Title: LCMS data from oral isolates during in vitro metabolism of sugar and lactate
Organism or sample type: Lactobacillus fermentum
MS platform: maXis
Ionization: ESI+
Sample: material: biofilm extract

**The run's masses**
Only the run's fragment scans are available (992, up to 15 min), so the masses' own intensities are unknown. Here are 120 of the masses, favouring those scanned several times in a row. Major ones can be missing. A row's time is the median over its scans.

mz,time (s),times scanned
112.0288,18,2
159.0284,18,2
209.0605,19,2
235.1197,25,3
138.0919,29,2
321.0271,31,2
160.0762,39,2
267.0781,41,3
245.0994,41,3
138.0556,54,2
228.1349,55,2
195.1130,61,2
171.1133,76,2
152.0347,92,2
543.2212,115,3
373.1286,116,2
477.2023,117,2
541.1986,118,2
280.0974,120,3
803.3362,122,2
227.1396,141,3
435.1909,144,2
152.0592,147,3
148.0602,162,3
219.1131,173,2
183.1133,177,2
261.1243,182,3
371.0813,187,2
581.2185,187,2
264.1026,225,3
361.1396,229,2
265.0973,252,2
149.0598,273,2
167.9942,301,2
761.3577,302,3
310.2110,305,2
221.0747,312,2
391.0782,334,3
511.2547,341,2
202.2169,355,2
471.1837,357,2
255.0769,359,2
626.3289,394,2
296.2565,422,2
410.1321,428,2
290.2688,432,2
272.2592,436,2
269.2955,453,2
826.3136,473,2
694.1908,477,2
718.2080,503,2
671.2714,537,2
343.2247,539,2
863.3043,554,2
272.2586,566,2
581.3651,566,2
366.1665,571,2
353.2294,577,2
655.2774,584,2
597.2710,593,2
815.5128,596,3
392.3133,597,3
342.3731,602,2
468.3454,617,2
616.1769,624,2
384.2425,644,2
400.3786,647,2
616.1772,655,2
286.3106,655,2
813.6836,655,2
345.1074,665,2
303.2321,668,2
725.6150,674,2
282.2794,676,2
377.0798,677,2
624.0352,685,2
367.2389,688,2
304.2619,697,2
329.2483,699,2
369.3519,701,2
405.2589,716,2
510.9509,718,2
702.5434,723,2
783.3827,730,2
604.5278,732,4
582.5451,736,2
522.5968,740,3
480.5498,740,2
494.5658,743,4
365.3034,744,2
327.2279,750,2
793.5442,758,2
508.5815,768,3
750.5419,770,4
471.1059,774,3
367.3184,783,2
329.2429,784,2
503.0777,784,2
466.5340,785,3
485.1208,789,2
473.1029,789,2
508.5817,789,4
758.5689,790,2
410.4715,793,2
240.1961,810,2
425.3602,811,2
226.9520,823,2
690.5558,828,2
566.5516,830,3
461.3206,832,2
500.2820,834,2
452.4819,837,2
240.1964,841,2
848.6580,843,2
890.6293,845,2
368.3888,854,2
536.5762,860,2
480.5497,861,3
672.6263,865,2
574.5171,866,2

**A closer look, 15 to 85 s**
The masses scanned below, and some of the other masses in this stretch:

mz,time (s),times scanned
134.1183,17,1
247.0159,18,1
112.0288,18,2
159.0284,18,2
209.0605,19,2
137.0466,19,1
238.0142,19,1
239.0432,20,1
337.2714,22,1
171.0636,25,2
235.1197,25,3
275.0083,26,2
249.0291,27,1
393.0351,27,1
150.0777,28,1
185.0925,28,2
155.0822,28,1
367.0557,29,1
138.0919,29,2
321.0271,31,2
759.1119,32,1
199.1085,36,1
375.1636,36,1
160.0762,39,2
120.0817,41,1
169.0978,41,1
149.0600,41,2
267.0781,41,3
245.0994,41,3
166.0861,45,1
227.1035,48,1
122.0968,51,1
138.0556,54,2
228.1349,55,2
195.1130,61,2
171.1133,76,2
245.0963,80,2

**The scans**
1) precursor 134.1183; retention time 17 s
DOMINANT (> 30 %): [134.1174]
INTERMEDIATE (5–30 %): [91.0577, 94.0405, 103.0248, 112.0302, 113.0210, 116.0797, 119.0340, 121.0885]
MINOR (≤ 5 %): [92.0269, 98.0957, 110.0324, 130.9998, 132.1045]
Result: Best ion formula, uncertain: C6H16NO2+.

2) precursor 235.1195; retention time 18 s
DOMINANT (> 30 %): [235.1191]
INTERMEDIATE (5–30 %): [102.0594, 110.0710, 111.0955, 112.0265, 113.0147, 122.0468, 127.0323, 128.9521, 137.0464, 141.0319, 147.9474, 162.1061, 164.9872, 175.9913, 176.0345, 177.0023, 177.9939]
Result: [M+H]+ of C11H14N4O2; best candidate, uncertain: Cyclo(his-pro), O=C1C(Cc2cnc[nH]2)N=C(O)C2CCCN12.

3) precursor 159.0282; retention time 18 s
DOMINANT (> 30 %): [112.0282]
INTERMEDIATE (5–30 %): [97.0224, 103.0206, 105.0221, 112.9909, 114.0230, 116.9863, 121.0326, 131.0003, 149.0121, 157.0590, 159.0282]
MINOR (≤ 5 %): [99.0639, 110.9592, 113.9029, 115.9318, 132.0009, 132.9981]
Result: Ion formula C5H4N4NaO+; adduct and structure open. Another ion of the same compound would help confirm this. Some main peaks are unassigned, so the spectrum may be mixed.

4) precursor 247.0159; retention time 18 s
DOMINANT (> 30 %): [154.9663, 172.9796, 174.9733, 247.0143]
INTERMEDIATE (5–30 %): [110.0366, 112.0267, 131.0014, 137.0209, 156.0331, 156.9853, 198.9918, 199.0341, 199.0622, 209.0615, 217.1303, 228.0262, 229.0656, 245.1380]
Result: [M+H]+ of C8H8Cl2N4O; best candidate, uncertain: Guanoxabenz, N=C(NO)NN=Cc1c(Cl)cccc1Cl. Some main peaks are unassigned, so the spectrum may be mixed.

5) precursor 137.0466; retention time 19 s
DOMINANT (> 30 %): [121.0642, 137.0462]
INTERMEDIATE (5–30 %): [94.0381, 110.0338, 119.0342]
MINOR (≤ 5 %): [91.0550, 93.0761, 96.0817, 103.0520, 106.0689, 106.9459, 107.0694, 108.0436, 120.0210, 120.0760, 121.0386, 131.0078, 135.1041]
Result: Ion C5H5N4O+, likely [M+H]+ of C5H4N4O; structure open.

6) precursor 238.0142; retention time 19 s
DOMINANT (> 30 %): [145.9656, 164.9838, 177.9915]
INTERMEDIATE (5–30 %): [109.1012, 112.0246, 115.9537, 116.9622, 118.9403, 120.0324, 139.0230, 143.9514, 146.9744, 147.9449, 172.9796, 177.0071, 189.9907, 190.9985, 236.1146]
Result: Mass differences fit C2H4O2 to 177.9915. Candidate ion formulas, none certain: C5H8N3O6S+, score 0.09. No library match.

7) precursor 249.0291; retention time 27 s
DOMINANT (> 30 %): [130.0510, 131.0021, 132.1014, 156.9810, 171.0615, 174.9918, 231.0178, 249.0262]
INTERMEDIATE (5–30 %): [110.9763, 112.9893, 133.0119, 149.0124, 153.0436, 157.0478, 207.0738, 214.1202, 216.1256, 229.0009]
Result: Mass differences fit H2O to 231.0178. Candidate ion formulas, none certain: C6H9N4O5S+, score 0.10. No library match.

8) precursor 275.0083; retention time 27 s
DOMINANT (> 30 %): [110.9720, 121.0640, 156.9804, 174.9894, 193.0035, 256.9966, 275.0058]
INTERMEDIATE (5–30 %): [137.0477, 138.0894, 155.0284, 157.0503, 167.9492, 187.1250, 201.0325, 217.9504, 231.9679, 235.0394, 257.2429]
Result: Reads as metal adduct ion. A better scan would help confirm this. Estimated probability 0.82.

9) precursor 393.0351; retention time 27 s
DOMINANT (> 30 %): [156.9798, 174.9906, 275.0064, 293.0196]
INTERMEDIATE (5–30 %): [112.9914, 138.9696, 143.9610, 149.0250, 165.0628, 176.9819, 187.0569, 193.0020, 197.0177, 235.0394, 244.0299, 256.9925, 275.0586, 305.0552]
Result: Candidate ion formulas, none certain: C11H13N4O10S+, score 0.11; C12H14N2O11P+, score 0.08. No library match.

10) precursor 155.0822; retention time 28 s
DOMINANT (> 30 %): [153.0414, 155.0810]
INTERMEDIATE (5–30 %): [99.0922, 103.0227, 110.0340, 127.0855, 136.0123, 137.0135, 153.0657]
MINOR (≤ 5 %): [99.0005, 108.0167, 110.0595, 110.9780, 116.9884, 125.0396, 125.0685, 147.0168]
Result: Best ion formula, uncertain: C7H11N2O2+. A better scan would help confirm this.

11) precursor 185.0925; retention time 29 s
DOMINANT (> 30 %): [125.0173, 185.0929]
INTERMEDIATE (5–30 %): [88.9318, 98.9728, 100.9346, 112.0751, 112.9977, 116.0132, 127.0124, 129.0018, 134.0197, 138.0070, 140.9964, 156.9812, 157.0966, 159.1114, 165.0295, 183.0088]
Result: Best ion formula, uncertain: C8H13N2O3+. Some main peaks are unassigned, so the spectrum may be mixed.

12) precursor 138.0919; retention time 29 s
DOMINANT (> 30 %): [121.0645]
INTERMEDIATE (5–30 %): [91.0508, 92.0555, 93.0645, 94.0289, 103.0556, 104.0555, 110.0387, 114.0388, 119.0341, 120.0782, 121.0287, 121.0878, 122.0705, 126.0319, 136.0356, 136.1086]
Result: Ion formula C8H12NO+; adduct and structure open. Estimated probability 1.00.
Peak formulas, by exact mass:
  94.0289: C5H4NO+ (loss of C3H8)
  103.0556: C8H7+ (loss of H2O + NH3)
  121.0645: C8H9O+ (loss of NH3)

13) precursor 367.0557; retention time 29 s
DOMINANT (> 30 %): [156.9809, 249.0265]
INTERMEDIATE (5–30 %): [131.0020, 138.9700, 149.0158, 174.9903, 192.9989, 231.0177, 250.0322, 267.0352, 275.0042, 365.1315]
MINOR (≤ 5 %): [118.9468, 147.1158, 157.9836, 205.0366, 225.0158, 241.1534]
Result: Candidate ion formulas, none certain: C11H16N2O10P+, score 0.22. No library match.

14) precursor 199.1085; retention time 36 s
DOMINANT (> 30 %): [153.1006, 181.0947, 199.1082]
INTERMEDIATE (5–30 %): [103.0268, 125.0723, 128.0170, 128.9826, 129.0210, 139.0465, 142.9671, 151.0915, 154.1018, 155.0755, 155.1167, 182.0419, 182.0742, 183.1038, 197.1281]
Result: Ion formula C9H15N2O3+; adduct and structure open. Estimated probability 0.93.
Peak formulas, by exact mass:
  125.0723: C6H9N2O+ (loss of C3H6O2)
  153.1006: C8H13N2O+ (loss of CH2O2)
  155.1167: C8H15N2O+ (loss of CO2)
  181.0947: C9H13N2O2+ (loss of H2O)
  199.1082: C9H15N2O3+ (precursor)

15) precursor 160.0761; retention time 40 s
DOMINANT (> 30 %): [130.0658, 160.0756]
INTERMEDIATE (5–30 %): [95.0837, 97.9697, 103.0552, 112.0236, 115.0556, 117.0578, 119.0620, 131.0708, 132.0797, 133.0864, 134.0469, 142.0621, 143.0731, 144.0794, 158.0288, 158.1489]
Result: Ion C10H10NO+, likely [M+H]+ of C10H9NO; structure open. Estimated probability 0.90.
Peak formulas, by exact mass:
  103.0552: C8H7+ (loss of C2H3NO)
  115.0556: C9H7+ (loss of CH3NO)
  130.0658: C9H8N+ (loss of CH2O)
  132.0797: C9H10N+ (loss of CO)
  160.0756: C10H10NO+ (precursor)
Possible structures for C10H9NO [M+H]+ (probability):
  quinolin-4-ylmethanol, OCc1ccnc2ccccc12 0.10
  tiliquinol, Cc1ccc(O)c2ncccc12 0.09
  4-aminonaphthalen-1-ol, Nc1ccc(O)c2ccccc12 0.04
  other 0.77

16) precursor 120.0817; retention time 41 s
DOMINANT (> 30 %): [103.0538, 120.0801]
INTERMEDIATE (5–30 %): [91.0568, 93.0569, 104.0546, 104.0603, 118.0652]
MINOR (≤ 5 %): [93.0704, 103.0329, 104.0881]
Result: Ion formula C8H10N+; adduct and structure open. Estimated probability 1.00.
Peak formulas, by exact mass:
  93.0704: C7H9+ (loss of HCN)
  103.0538: C8H7+ (loss of NH3)
  120.0801: C8H10N+ (precursor)

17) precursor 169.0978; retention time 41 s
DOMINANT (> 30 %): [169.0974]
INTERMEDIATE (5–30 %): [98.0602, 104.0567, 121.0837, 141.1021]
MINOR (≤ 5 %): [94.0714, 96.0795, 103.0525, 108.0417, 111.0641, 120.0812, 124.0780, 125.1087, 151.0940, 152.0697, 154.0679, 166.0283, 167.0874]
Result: Ion C8H13N2O2+, likely [M+H]+ of C8H12N2O2; structure open.

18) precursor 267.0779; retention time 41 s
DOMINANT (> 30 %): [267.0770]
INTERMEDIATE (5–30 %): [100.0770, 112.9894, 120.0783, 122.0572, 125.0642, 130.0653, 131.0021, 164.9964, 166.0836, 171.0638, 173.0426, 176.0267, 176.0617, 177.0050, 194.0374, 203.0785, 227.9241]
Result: Best ion formula, uncertain: C10H16N2NaO3S+. A better scan would help confirm this. Estimated probability 0.67.
Peak formulas, by exact mass:
  100.0770: C5H10NO+
  120.0783: C6H11NNa+
  122.0572: C5H9NNaO+
  130.0653: C9H8N+
  164.9964: C6H6NaO2S+
  166.0836: C7H13NNaO2+
  203.0785: C9H12N2NaO2+ (loss of CH4OS)
  267.0770: C10H16N2NaO3S+ (precursor)
Possible structures for C10H16N2O3S [M+Na]+ (probability):
  Cyclo(L-Pro-OMet), C[S+]([O-])CCC1NC(=O)C2CCCN2C1=O 0.26
  other 0.74

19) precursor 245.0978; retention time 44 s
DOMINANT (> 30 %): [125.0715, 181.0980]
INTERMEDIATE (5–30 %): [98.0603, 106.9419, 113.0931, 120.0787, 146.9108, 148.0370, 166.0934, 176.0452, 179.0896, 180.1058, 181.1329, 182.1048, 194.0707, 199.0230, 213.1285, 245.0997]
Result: Ion C10H17N2O3S+, likely [M+H]+ of C10H16N2O3S; structure open. A better scan would help confirm this. Estimated probability 0.80.
Peak formulas, by exact mass:
  98.0603: C5H8NO+
  120.0787: C8H10N+
  125.0715: C6H9N2O+
  181.1329: C10H17N2O+ (loss of O2S)
Possible structures for C10H16N2O3S [M+H]+ (probability):
  Cyclo(L-Pro-OMet), C[S+]([O-])CCC1NC(=O)C2CCCN2C1=O 0.15
  other 0.85

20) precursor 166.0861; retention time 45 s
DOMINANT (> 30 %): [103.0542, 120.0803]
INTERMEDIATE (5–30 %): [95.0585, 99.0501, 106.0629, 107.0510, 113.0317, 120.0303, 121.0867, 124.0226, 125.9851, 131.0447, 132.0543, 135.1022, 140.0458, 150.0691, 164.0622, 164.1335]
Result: Ion C9H12NO2+, likely [M+H]+ of C9H11NO2; structure open. Estimated probability 0.90.
Peak formulas, by exact mass:
  103.0542: C8H7+ (loss of CH5NO2)
  120.0803: C8H10N+ (loss of CH2O2)

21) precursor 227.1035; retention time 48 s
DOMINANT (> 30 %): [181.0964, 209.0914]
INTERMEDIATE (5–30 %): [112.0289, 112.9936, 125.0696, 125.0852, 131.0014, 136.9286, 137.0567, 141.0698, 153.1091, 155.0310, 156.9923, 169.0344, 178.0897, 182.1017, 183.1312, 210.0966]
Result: Ion C10H15N2O4+, likely [M+H]+ of C10H14N2O4; structure open. Estimated probability 0.79.
Peak formulas, by exact mass:
  125.0696: C6H9N2O+
  137.0567: C3H9N2O4+ (loss of C7H6)
  181.0964: C9H13N2O2+ (loss of CH2O2)
  209.0914: C10H13N2O3+ (loss of H2O)

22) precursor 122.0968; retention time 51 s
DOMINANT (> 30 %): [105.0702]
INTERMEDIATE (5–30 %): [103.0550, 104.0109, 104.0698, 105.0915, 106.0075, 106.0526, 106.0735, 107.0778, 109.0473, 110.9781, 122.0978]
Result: Ion formula C8H12N+; adduct and structure open. A better scan would help confirm this. Estimated probability 0.96.
Peak formulas, by exact mass:
  105.0702: C8H9+ (loss of NH3)
  122.0978: C8H12N+ (precursor)

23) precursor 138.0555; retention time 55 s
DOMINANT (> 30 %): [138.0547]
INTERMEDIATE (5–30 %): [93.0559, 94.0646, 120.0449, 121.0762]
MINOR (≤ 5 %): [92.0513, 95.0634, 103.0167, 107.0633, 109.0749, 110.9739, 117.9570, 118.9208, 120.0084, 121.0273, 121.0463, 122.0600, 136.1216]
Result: Ion formula C7H8NO2+; adduct and structure open.

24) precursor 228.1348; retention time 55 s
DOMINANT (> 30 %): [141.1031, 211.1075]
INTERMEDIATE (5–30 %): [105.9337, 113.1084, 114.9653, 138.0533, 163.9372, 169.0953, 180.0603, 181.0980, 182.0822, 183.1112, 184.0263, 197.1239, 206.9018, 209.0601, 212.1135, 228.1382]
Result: Ion C10H18N3O3+, likely [M+H]+ of C10H17N3O3; structure open. Estimated probability 0.84. Likely class: Carboxylic acids and derivatives. A better scan would help confirm this.
Peak formulas, by exact mass:
  113.1084: C6H13N2+
  138.0533: C7H8NO2+ (loss of C3H10N2O)
  141.1031: C7H13N2O+ (loss of C3H5NO2)
  169.0953: C8H13N2O2+ (loss of C2H5NO)
  181.0980: C9H13N2O2+ (loss of CH5NO)
  182.0822: C9H12NO3+ (loss of CH6N2)
  183.1112: C9H15N2O2+ (loss of CH3NO)
  211.1075: C10H15N2O3+ (loss of NH3)
Possible structures for C10H17N3O3 [M+H]+ (probability):
  Cordycedipeptide A, CCC(C)C1NC(=O)C(CC(N)=O)NC1=O 0.35
  CC(C)CC1NC(=O)C(CC(N)=O)NC1=O 0.18
  other 0.47

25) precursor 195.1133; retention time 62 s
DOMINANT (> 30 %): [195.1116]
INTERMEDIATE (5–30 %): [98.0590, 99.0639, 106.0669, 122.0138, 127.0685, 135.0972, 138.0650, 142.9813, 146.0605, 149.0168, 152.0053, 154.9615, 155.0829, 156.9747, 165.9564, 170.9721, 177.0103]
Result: Best ion formula, uncertain: C10H15N2O2+. A better scan would help confirm this.

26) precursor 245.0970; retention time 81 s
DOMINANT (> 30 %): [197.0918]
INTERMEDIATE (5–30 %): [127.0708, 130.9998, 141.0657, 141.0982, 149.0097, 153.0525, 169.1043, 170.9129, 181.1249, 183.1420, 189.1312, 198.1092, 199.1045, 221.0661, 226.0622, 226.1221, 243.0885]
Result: Ion C10H17N2O3S+, likely [M+H]+ of C10H16N2O3S; structure open. A better scan would help confirm this. Estimated probability 0.82.
Peak formulas, by exact mass:
  141.0657: C6H9N2O2+
  153.0525: C8H9O3+ (loss of C2H8N2S)
  197.0918: C9H13N2O3+ (loss of CH4S)
Possible structures for C10H16N2O3S [M+H]+ (probability):
  CSCCC1NC(=O)C2CC(O)CN2C1=O 0.48
  other 0.52

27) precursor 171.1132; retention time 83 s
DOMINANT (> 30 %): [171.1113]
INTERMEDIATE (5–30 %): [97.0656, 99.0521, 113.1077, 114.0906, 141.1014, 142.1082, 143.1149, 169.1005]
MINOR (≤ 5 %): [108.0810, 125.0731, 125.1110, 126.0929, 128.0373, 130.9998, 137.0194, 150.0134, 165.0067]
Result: Ion C8H15N2O2+, likely [M+H]+ of C8H14N2O2; structure open.

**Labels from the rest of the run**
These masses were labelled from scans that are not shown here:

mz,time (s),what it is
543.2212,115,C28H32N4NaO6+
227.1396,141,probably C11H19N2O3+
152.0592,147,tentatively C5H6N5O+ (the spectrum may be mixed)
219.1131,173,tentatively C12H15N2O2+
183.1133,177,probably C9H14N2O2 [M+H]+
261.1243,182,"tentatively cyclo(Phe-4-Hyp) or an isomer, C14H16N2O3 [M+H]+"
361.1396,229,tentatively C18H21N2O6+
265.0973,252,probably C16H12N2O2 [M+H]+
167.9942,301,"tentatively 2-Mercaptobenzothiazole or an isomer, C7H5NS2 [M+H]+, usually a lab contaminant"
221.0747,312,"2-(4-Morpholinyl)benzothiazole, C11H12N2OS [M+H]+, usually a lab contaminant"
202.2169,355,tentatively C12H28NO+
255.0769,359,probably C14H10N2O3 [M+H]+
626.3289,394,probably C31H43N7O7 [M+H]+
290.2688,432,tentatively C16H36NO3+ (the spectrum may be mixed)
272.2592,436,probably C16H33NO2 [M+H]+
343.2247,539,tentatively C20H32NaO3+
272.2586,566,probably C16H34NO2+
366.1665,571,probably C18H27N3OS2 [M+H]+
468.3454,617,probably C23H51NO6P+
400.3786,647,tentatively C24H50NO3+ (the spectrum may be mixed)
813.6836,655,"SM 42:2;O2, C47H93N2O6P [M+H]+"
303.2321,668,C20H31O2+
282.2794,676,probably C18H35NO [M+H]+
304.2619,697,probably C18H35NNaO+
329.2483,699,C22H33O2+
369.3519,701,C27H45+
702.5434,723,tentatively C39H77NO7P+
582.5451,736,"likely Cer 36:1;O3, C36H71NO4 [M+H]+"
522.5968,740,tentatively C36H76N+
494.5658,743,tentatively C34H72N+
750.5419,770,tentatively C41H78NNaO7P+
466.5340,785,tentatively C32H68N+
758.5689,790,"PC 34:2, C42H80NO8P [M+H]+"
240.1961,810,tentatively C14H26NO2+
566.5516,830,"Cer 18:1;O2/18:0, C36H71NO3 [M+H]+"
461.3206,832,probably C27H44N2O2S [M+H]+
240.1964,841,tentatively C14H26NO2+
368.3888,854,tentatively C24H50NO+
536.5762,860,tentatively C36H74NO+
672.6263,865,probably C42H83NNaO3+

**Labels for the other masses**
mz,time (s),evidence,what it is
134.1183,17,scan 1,tentatively C6H16NO2+
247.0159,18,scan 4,"tentatively Guanoxabenz, C8H8Cl2N4O [M+H]+ (the spectrum may be mixed)"
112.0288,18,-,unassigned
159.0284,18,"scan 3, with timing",probably [M+Na]+ of the molecule that gives 137.0466 (C5H4N4O)
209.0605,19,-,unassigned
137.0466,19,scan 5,probably C5H4N4O [M+H]+
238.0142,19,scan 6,unassigned
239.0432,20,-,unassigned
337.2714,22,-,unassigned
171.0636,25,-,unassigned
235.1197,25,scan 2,"tentatively Cyclo(his-pro), C11H14N4O2 [M+H]+"
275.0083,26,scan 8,probably a metal adduct ion
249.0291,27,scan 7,unassigned
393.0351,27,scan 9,unassigned
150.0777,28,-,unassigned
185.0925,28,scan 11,tentatively C8H13N2O3+ (the spectrum may be mixed)
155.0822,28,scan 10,tentatively C7H11N2O2+
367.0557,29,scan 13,unassigned
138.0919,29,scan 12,C8H12NO+
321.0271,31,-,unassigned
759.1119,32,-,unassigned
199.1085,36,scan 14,C9H15N2O3+
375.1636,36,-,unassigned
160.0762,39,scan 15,probably C10H9NO [M+H]+
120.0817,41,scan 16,C8H10N+
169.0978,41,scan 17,probably C8H12N2O2 [M+H]+
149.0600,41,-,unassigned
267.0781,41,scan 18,tentatively C10H16N2NaO3S+
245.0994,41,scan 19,probably C10H16N2O3S [M+H]+
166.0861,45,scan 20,probably C9H11NO2 [M+H]+
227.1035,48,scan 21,probably C10H14N2O4 [M+H]+
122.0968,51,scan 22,probably C8H12N+
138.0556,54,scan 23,probably C7H8NO2+
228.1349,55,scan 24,probably C10H17N3O3 [M+H]+
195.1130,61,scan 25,tentatively C10H15N2O2+
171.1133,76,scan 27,probably C8H14N2O2 [M+H]+
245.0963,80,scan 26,probably C10H16N2O3S [M+H]+
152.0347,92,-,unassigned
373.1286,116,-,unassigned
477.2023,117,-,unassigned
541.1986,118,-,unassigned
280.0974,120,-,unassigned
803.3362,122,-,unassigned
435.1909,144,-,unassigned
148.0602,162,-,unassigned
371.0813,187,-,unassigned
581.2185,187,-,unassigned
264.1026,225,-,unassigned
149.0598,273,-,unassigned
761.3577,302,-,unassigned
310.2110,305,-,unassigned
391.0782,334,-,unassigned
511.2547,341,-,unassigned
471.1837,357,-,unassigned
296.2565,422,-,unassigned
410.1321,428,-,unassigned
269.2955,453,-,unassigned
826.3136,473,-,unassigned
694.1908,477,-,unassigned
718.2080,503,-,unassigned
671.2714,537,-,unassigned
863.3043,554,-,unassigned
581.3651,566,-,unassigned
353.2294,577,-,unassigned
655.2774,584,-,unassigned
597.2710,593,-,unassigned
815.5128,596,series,"likely a PEG-type polymer or detergent, one of a series with steps of C2H4O"
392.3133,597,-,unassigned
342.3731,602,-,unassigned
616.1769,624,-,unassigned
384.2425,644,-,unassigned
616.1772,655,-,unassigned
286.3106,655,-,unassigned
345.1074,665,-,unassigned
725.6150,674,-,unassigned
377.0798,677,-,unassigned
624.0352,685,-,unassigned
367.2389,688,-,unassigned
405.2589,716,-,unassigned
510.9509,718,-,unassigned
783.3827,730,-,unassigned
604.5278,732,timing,probably [M+Na]+ of the molecule that gives 582.5451 (likely Cer 36:1;O3)
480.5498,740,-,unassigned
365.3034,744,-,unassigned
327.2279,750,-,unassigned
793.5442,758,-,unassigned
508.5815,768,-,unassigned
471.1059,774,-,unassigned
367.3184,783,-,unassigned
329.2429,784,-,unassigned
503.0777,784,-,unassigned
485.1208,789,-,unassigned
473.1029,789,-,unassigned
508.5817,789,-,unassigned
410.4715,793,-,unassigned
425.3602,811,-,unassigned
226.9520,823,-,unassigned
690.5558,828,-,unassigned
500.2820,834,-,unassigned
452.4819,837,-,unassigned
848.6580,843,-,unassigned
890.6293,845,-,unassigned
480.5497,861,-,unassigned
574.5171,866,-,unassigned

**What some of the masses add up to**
- At 19 s, 2 masses probably come from one molecule, C5H4N4O: 137.0466 [M+H]+ and 159.0284 [M+Na]+.
- At 736 s, 2 masses probably come from one molecule, likely Cer 36:1;O3 (C36H71NO4): 582.5451 [M+H]+ and 604.5278 [M+Na]+.